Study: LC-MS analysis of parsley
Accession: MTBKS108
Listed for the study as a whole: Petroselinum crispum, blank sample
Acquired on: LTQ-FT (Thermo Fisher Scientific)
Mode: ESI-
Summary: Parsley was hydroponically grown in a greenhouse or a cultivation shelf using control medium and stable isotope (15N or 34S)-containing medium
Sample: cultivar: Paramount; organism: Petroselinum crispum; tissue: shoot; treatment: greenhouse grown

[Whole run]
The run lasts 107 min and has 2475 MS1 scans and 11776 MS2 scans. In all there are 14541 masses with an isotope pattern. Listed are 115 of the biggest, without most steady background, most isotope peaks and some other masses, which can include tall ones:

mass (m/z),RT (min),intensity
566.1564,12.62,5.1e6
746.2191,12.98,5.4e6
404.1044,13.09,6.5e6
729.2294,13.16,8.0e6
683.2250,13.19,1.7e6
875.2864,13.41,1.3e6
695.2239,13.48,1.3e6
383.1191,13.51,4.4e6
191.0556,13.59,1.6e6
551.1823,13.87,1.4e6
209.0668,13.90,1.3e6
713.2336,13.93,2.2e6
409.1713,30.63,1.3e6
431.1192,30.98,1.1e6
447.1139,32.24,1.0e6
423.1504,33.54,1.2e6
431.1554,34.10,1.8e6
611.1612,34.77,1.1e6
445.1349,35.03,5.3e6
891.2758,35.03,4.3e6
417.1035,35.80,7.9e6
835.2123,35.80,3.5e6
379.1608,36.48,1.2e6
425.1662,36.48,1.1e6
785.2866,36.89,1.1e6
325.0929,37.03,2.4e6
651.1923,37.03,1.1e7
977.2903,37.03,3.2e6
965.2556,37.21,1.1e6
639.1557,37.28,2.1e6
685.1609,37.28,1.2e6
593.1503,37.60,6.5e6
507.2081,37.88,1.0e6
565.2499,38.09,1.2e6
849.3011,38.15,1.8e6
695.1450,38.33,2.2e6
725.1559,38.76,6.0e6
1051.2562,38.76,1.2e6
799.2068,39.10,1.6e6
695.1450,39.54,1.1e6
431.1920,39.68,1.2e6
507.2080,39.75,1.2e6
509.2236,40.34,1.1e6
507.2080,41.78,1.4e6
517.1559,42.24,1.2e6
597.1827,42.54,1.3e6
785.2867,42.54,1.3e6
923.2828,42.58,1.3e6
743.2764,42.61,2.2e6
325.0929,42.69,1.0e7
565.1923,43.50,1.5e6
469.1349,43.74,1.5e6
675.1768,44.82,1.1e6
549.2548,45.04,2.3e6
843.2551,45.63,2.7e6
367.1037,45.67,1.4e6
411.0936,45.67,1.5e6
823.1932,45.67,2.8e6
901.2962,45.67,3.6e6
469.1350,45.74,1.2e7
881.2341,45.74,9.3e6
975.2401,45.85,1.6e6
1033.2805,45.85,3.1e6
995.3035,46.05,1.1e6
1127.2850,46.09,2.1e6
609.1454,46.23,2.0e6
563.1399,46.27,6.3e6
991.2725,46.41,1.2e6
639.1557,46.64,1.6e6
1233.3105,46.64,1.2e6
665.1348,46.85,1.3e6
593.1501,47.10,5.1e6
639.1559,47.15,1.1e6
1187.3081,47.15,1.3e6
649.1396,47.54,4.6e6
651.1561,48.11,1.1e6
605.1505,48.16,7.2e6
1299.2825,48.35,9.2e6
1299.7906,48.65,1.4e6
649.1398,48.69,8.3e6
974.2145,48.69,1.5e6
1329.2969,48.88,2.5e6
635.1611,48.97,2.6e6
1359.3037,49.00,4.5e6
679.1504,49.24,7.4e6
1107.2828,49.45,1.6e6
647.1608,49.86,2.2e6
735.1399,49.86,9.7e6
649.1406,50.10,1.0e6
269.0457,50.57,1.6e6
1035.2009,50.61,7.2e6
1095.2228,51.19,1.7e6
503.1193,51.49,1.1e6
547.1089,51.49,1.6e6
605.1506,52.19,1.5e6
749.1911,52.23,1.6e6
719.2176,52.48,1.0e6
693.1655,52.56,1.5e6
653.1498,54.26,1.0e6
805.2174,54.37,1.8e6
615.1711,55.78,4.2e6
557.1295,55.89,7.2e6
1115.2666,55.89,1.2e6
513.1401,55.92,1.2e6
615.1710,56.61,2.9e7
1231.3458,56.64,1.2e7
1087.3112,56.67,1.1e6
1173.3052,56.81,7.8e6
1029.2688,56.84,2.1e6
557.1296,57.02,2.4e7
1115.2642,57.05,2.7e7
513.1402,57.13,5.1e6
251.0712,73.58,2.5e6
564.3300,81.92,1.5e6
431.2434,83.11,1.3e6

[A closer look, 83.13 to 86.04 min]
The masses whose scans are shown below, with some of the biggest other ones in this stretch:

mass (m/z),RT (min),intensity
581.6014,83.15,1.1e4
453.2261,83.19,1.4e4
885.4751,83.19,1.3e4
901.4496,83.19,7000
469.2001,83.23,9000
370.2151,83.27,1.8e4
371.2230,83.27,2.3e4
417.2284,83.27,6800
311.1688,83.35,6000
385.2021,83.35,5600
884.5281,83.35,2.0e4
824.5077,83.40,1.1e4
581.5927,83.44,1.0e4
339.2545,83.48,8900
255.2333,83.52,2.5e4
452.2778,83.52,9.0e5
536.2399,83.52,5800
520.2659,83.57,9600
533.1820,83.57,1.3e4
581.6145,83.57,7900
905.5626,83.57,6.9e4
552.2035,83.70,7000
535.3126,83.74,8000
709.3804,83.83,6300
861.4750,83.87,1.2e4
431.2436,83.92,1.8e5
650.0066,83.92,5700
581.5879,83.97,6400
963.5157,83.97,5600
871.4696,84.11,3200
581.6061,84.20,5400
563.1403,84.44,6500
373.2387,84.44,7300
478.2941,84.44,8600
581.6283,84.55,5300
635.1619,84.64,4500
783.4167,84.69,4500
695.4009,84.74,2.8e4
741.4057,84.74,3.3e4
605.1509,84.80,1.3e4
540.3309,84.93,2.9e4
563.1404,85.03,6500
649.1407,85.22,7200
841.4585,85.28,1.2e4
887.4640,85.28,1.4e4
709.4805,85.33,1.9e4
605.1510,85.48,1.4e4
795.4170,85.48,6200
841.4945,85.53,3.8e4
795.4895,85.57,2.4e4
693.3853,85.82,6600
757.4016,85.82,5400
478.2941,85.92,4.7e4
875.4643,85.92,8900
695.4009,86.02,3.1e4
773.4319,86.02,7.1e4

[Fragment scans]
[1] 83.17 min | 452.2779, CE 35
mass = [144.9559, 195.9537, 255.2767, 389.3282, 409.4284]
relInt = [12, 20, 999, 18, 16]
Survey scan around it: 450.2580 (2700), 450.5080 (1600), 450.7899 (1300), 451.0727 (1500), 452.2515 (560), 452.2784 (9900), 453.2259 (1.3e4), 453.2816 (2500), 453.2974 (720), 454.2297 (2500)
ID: Tentative composition C21H43NO7P-. A better scan would help confirm this.

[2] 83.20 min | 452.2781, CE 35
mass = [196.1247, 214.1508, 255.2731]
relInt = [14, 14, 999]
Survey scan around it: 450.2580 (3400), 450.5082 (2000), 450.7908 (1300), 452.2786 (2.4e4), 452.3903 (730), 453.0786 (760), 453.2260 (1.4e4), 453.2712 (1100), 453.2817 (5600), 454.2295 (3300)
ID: Tentative composition C21H43NO7P-. A better scan would help confirm this.

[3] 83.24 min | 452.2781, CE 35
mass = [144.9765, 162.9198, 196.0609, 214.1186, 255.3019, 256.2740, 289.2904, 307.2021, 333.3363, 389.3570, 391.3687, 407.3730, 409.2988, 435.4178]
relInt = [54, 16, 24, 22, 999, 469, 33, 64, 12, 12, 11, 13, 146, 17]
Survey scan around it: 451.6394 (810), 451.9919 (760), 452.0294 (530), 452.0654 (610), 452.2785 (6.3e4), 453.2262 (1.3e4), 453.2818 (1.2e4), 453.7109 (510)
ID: Tentative composition C21H43NO7P-. A better scan would help confirm this. Much of the strong signal is not assigned to this ion.

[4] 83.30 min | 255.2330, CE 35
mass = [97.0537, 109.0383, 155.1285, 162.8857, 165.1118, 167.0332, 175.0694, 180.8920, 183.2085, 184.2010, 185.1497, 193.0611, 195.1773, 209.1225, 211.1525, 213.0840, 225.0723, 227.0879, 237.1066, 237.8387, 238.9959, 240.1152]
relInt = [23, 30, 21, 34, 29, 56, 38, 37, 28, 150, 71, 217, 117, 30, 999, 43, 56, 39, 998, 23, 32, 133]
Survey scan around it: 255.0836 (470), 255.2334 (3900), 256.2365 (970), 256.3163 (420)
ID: Tentative composition C16H31O2-. Much of the strong signal is not assigned to this ion.

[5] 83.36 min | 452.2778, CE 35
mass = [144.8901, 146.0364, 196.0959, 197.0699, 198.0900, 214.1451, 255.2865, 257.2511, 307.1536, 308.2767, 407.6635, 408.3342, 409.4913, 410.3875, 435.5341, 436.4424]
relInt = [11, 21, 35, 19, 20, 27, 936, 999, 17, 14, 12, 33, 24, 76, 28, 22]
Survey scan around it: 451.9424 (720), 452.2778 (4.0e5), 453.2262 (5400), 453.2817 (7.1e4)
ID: Tentative composition C21H43NO7P-. A better scan would help confirm this.

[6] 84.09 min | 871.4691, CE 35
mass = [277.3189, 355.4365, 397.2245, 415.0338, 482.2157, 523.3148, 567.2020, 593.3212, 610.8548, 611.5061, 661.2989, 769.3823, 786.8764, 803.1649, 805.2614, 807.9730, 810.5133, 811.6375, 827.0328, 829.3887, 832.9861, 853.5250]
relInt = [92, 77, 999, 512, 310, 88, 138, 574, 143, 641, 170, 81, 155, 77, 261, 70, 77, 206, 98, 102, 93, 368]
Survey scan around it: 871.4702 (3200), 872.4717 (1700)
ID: Tentative composition C44H71O17-.

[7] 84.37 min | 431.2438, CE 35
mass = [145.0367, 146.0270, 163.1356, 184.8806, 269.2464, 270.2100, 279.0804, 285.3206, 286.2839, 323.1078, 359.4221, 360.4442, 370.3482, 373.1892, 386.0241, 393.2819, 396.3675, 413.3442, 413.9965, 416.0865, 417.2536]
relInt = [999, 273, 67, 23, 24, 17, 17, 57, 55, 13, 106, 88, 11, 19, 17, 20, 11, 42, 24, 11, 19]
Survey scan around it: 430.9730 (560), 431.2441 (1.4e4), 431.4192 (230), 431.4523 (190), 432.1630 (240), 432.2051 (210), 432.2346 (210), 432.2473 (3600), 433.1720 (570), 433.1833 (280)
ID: The ion is C25H35O6-. A better scan would help confirm this. Much of the strong signal is not assigned to this ion.

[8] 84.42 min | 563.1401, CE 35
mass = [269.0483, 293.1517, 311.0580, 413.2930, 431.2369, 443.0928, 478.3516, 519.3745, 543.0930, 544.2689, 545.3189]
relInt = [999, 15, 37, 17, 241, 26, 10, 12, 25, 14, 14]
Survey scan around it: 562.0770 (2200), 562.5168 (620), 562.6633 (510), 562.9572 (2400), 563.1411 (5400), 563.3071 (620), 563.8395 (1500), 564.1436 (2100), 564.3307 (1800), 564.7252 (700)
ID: The ion is C26H27O14-. A better scan would help confirm this. Much of the strong signal is not assigned to this ion. The spectrum may be mixed.

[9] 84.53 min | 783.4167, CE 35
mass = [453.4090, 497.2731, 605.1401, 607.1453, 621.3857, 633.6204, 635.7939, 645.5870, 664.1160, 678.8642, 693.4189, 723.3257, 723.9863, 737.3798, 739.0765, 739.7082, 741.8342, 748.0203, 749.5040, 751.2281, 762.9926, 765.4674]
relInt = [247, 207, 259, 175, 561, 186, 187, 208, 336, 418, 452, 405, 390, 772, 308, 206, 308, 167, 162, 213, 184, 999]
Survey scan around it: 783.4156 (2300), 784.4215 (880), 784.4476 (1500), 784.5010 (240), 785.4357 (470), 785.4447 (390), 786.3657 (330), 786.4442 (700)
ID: Tentative composition C40H63O15-. Much of the strong signal is not assigned to this ion.

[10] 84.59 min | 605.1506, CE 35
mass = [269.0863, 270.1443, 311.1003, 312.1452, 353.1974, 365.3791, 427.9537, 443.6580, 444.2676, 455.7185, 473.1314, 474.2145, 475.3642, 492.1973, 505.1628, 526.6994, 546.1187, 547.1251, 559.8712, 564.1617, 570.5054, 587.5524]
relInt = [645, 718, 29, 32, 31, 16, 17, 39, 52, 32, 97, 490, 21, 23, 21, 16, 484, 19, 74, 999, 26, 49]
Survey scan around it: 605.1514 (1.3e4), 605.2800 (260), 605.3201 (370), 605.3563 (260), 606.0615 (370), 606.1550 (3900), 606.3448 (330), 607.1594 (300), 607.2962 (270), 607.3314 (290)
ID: The ion is C28H29O15-. A better scan would help confirm this. Much of the strong signal is not assigned to this ion.

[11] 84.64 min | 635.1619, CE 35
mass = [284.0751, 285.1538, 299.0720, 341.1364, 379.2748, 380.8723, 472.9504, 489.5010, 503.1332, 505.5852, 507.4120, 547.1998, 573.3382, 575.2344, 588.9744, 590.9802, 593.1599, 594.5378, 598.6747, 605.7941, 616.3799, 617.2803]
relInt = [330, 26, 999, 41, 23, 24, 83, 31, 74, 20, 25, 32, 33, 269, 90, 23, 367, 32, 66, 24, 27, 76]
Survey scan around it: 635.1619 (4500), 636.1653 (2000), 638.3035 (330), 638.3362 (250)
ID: Tentative composition C29H31O16-. Confidence 0.81.
Annotated peaks:
  503.1332: C28H23O9-
  299.0720: C20H11O3-

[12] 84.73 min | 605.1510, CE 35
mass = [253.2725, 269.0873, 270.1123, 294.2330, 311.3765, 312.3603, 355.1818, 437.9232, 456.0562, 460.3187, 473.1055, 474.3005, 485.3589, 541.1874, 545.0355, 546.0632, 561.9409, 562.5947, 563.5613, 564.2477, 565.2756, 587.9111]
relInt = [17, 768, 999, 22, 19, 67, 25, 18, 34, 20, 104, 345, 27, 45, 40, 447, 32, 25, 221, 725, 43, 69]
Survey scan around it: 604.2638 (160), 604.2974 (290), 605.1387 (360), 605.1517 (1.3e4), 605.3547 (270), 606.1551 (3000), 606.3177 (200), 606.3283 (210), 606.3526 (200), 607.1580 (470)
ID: Tentative composition C28H29O15-.

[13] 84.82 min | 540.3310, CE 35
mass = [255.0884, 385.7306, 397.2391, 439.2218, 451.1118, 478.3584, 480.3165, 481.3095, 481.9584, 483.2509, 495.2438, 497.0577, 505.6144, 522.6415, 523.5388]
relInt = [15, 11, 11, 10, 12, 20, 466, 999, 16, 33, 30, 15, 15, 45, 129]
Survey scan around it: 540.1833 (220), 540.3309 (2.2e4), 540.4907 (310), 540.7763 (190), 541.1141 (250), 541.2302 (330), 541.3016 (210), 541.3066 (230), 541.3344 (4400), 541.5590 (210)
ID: Tentative composition C25H51NO9P-. Much of the strong signal is not assigned to this ion.

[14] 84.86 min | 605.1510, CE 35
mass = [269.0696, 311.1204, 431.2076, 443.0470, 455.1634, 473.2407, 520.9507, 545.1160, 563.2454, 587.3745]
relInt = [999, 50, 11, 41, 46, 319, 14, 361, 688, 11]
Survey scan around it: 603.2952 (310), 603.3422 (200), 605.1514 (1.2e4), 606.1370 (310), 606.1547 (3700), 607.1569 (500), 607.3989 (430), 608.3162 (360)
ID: Tentative composition C28H29O15-. A better scan would help confirm this. Much of the strong signal is not assigned to this ion.

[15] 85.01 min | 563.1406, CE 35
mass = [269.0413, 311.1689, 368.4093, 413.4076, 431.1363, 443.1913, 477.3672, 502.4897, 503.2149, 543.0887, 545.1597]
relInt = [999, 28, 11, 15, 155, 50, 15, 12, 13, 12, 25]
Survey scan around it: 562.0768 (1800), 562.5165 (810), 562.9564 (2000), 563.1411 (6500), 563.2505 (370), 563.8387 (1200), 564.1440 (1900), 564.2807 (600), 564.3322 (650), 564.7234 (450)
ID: Tentative composition C26H27O14-. A better scan would help confirm this.

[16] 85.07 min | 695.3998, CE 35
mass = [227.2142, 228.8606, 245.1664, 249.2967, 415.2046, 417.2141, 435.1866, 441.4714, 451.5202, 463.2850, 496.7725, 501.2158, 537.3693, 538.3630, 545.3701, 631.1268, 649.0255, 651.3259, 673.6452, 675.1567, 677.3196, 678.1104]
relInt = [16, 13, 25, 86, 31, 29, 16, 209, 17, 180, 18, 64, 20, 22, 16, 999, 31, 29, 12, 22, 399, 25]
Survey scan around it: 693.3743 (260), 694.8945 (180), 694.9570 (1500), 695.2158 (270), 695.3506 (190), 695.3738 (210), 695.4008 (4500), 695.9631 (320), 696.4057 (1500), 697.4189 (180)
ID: Tentative composition C37H59O12-. This ion alone may not settle the call. Much of the strong signal is not assigned to this ion.

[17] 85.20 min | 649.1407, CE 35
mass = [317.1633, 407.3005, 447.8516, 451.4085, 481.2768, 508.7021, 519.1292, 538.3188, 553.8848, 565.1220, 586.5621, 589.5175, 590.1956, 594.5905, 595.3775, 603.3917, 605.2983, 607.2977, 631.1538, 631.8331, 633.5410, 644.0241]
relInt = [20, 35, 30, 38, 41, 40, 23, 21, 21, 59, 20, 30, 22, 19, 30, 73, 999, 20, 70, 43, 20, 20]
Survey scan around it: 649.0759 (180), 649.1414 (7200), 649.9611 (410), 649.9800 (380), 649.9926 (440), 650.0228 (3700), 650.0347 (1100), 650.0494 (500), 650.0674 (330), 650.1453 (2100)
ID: Tentative composition C29H29O17-. A better scan would help confirm this. Much of the strong signal is not assigned to this ion.

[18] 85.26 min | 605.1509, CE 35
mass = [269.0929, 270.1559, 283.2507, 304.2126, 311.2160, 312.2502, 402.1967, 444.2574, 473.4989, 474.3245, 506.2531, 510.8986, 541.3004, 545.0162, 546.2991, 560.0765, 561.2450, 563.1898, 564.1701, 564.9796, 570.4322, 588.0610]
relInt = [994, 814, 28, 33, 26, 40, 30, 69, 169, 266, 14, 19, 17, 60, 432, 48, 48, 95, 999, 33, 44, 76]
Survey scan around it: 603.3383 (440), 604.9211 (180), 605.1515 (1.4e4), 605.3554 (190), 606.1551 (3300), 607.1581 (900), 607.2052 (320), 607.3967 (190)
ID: Tentative composition C28H29O15-. A better scan would help confirm this. Much of the strong signal is not assigned to this ion.

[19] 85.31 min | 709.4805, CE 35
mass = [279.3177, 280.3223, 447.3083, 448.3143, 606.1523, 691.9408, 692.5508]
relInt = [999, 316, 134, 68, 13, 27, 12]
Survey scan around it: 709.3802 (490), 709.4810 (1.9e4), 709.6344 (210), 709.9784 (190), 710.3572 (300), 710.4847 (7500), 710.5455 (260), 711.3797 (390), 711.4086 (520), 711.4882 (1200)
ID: Tentative composition C40H70O8P-. A better scan would help confirm this. Much of the strong signal is not assigned to this ion.

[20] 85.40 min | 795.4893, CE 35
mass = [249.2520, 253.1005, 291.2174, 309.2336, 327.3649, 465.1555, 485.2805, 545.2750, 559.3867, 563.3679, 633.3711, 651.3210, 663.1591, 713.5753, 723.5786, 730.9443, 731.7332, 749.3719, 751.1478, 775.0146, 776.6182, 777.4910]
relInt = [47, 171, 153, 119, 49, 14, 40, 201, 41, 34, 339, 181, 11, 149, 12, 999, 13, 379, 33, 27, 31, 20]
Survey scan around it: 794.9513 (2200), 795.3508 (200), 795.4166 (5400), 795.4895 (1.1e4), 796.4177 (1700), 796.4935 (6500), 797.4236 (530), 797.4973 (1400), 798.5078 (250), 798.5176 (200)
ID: Tentative composition C43H71O13-. A better scan would help confirm this. Much of the strong signal is not assigned to this ion.

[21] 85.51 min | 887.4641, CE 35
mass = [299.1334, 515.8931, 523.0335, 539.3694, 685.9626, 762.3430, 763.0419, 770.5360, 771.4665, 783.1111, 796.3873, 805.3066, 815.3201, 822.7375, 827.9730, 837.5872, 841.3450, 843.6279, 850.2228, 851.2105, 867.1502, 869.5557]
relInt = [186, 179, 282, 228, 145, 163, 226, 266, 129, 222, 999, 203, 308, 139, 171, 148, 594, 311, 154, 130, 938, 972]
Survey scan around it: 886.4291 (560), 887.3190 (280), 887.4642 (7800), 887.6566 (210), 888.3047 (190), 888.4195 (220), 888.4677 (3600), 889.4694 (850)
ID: Tentative composition C44H71O18-. Much of the strong signal is not assigned to this ion.

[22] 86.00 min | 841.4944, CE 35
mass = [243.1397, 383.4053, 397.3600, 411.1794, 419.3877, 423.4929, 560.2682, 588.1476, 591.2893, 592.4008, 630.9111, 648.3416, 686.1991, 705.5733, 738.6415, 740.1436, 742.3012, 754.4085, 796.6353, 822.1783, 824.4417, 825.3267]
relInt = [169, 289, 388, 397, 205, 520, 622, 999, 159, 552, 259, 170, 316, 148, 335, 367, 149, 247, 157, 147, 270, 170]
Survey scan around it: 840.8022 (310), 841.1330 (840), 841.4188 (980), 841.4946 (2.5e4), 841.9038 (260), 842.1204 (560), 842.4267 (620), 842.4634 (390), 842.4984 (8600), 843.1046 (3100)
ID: Tentative composition C44H73O15-. This ion alone may not settle the call. Much of the strong signal is not assigned to this ion.

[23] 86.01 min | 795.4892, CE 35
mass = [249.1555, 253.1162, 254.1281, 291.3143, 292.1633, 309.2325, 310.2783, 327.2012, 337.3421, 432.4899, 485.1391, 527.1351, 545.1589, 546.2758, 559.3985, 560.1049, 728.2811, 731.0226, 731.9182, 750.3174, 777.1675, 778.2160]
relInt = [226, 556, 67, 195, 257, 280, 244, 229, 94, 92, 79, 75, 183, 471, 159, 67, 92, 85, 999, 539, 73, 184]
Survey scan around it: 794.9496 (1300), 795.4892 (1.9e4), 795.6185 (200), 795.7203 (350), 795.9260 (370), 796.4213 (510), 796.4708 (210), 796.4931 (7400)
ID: Tentative composition C43H71O13-. A better scan would help confirm this. Much of the strong signal is not assigned to this ion.

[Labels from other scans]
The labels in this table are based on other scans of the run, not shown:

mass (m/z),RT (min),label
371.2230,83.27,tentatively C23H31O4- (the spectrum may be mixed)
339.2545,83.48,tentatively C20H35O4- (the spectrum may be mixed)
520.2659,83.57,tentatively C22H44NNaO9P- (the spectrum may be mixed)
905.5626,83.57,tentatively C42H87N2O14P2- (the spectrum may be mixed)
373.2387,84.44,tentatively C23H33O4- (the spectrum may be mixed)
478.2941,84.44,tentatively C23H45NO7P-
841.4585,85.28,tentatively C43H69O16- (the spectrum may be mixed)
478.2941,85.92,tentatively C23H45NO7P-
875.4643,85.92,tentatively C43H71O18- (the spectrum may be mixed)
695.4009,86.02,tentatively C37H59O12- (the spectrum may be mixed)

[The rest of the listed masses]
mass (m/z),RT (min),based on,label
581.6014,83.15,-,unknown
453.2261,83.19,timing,probably [M-H+CH3COONa]- of the molecule that gives 371.2230 (tentatively C23H32O4)
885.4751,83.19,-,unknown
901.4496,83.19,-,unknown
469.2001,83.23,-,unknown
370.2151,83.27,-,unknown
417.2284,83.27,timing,probably [M+HCOO]- of the molecule that gives 371.2230 (tentatively C23H32O4)
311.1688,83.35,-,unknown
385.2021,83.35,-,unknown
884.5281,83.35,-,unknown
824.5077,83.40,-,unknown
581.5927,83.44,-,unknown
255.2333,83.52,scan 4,tentatively C16H31O2- (the spectrum may be mixed)
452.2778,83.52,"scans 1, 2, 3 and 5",tentatively C21H43NO7P-
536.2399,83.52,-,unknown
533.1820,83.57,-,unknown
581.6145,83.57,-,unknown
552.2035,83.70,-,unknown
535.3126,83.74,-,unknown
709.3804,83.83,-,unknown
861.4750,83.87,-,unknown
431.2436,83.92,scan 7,probably C25H35O6- (the spectrum may be mixed)
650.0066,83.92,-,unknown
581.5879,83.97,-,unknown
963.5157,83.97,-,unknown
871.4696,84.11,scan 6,tentatively C44H71O17-
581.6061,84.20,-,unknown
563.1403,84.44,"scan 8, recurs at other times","probably C26H27O14- (the spectrum may be mixed) (perhaps background, or a peak's tail)"
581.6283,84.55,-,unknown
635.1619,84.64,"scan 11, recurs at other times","tentatively C29H31O16- (perhaps background, or a peak's tail)"
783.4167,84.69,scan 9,tentatively C40H63O15- (the spectrum may be mixed)
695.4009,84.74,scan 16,tentatively C37H59O12- (the spectrum may be mixed)
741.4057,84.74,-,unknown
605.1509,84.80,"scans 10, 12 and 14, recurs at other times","probably C28H29O15- (the spectrum may be mixed) (perhaps background, or a peak's tail)"
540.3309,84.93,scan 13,tentatively C25H51NO9P- (the spectrum may be mixed)
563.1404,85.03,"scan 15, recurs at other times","tentatively C26H27O14- (perhaps background, or a peak's tail)"
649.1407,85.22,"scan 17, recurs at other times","tentatively C29H29O17- (the spectrum may be mixed) (perhaps background, or a peak's tail)"
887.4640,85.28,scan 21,tentatively C44H71O18- (the spectrum may be mixed)
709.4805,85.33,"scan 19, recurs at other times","tentatively C40H70O8P- (the spectrum may be mixed) (perhaps background, or a peak's tail)"
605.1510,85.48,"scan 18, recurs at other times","tentatively C28H29O15- (the spectrum may be mixed) (perhaps background, or a peak's tail)"
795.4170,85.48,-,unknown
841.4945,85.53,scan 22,tentatively C44H73O15- (the spectrum may be mixed)
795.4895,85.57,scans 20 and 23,tentatively C43H71O13- (the spectrum may be mixed)
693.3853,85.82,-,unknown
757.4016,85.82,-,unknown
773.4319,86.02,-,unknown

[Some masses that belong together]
- At 83.27 min, 3 masses probably come from one molecule, C23H32O4: 371.2230 [M-H]-, 417.2284 [M+HCOO]- and 453.2261 [M-H+CH3COONa]-.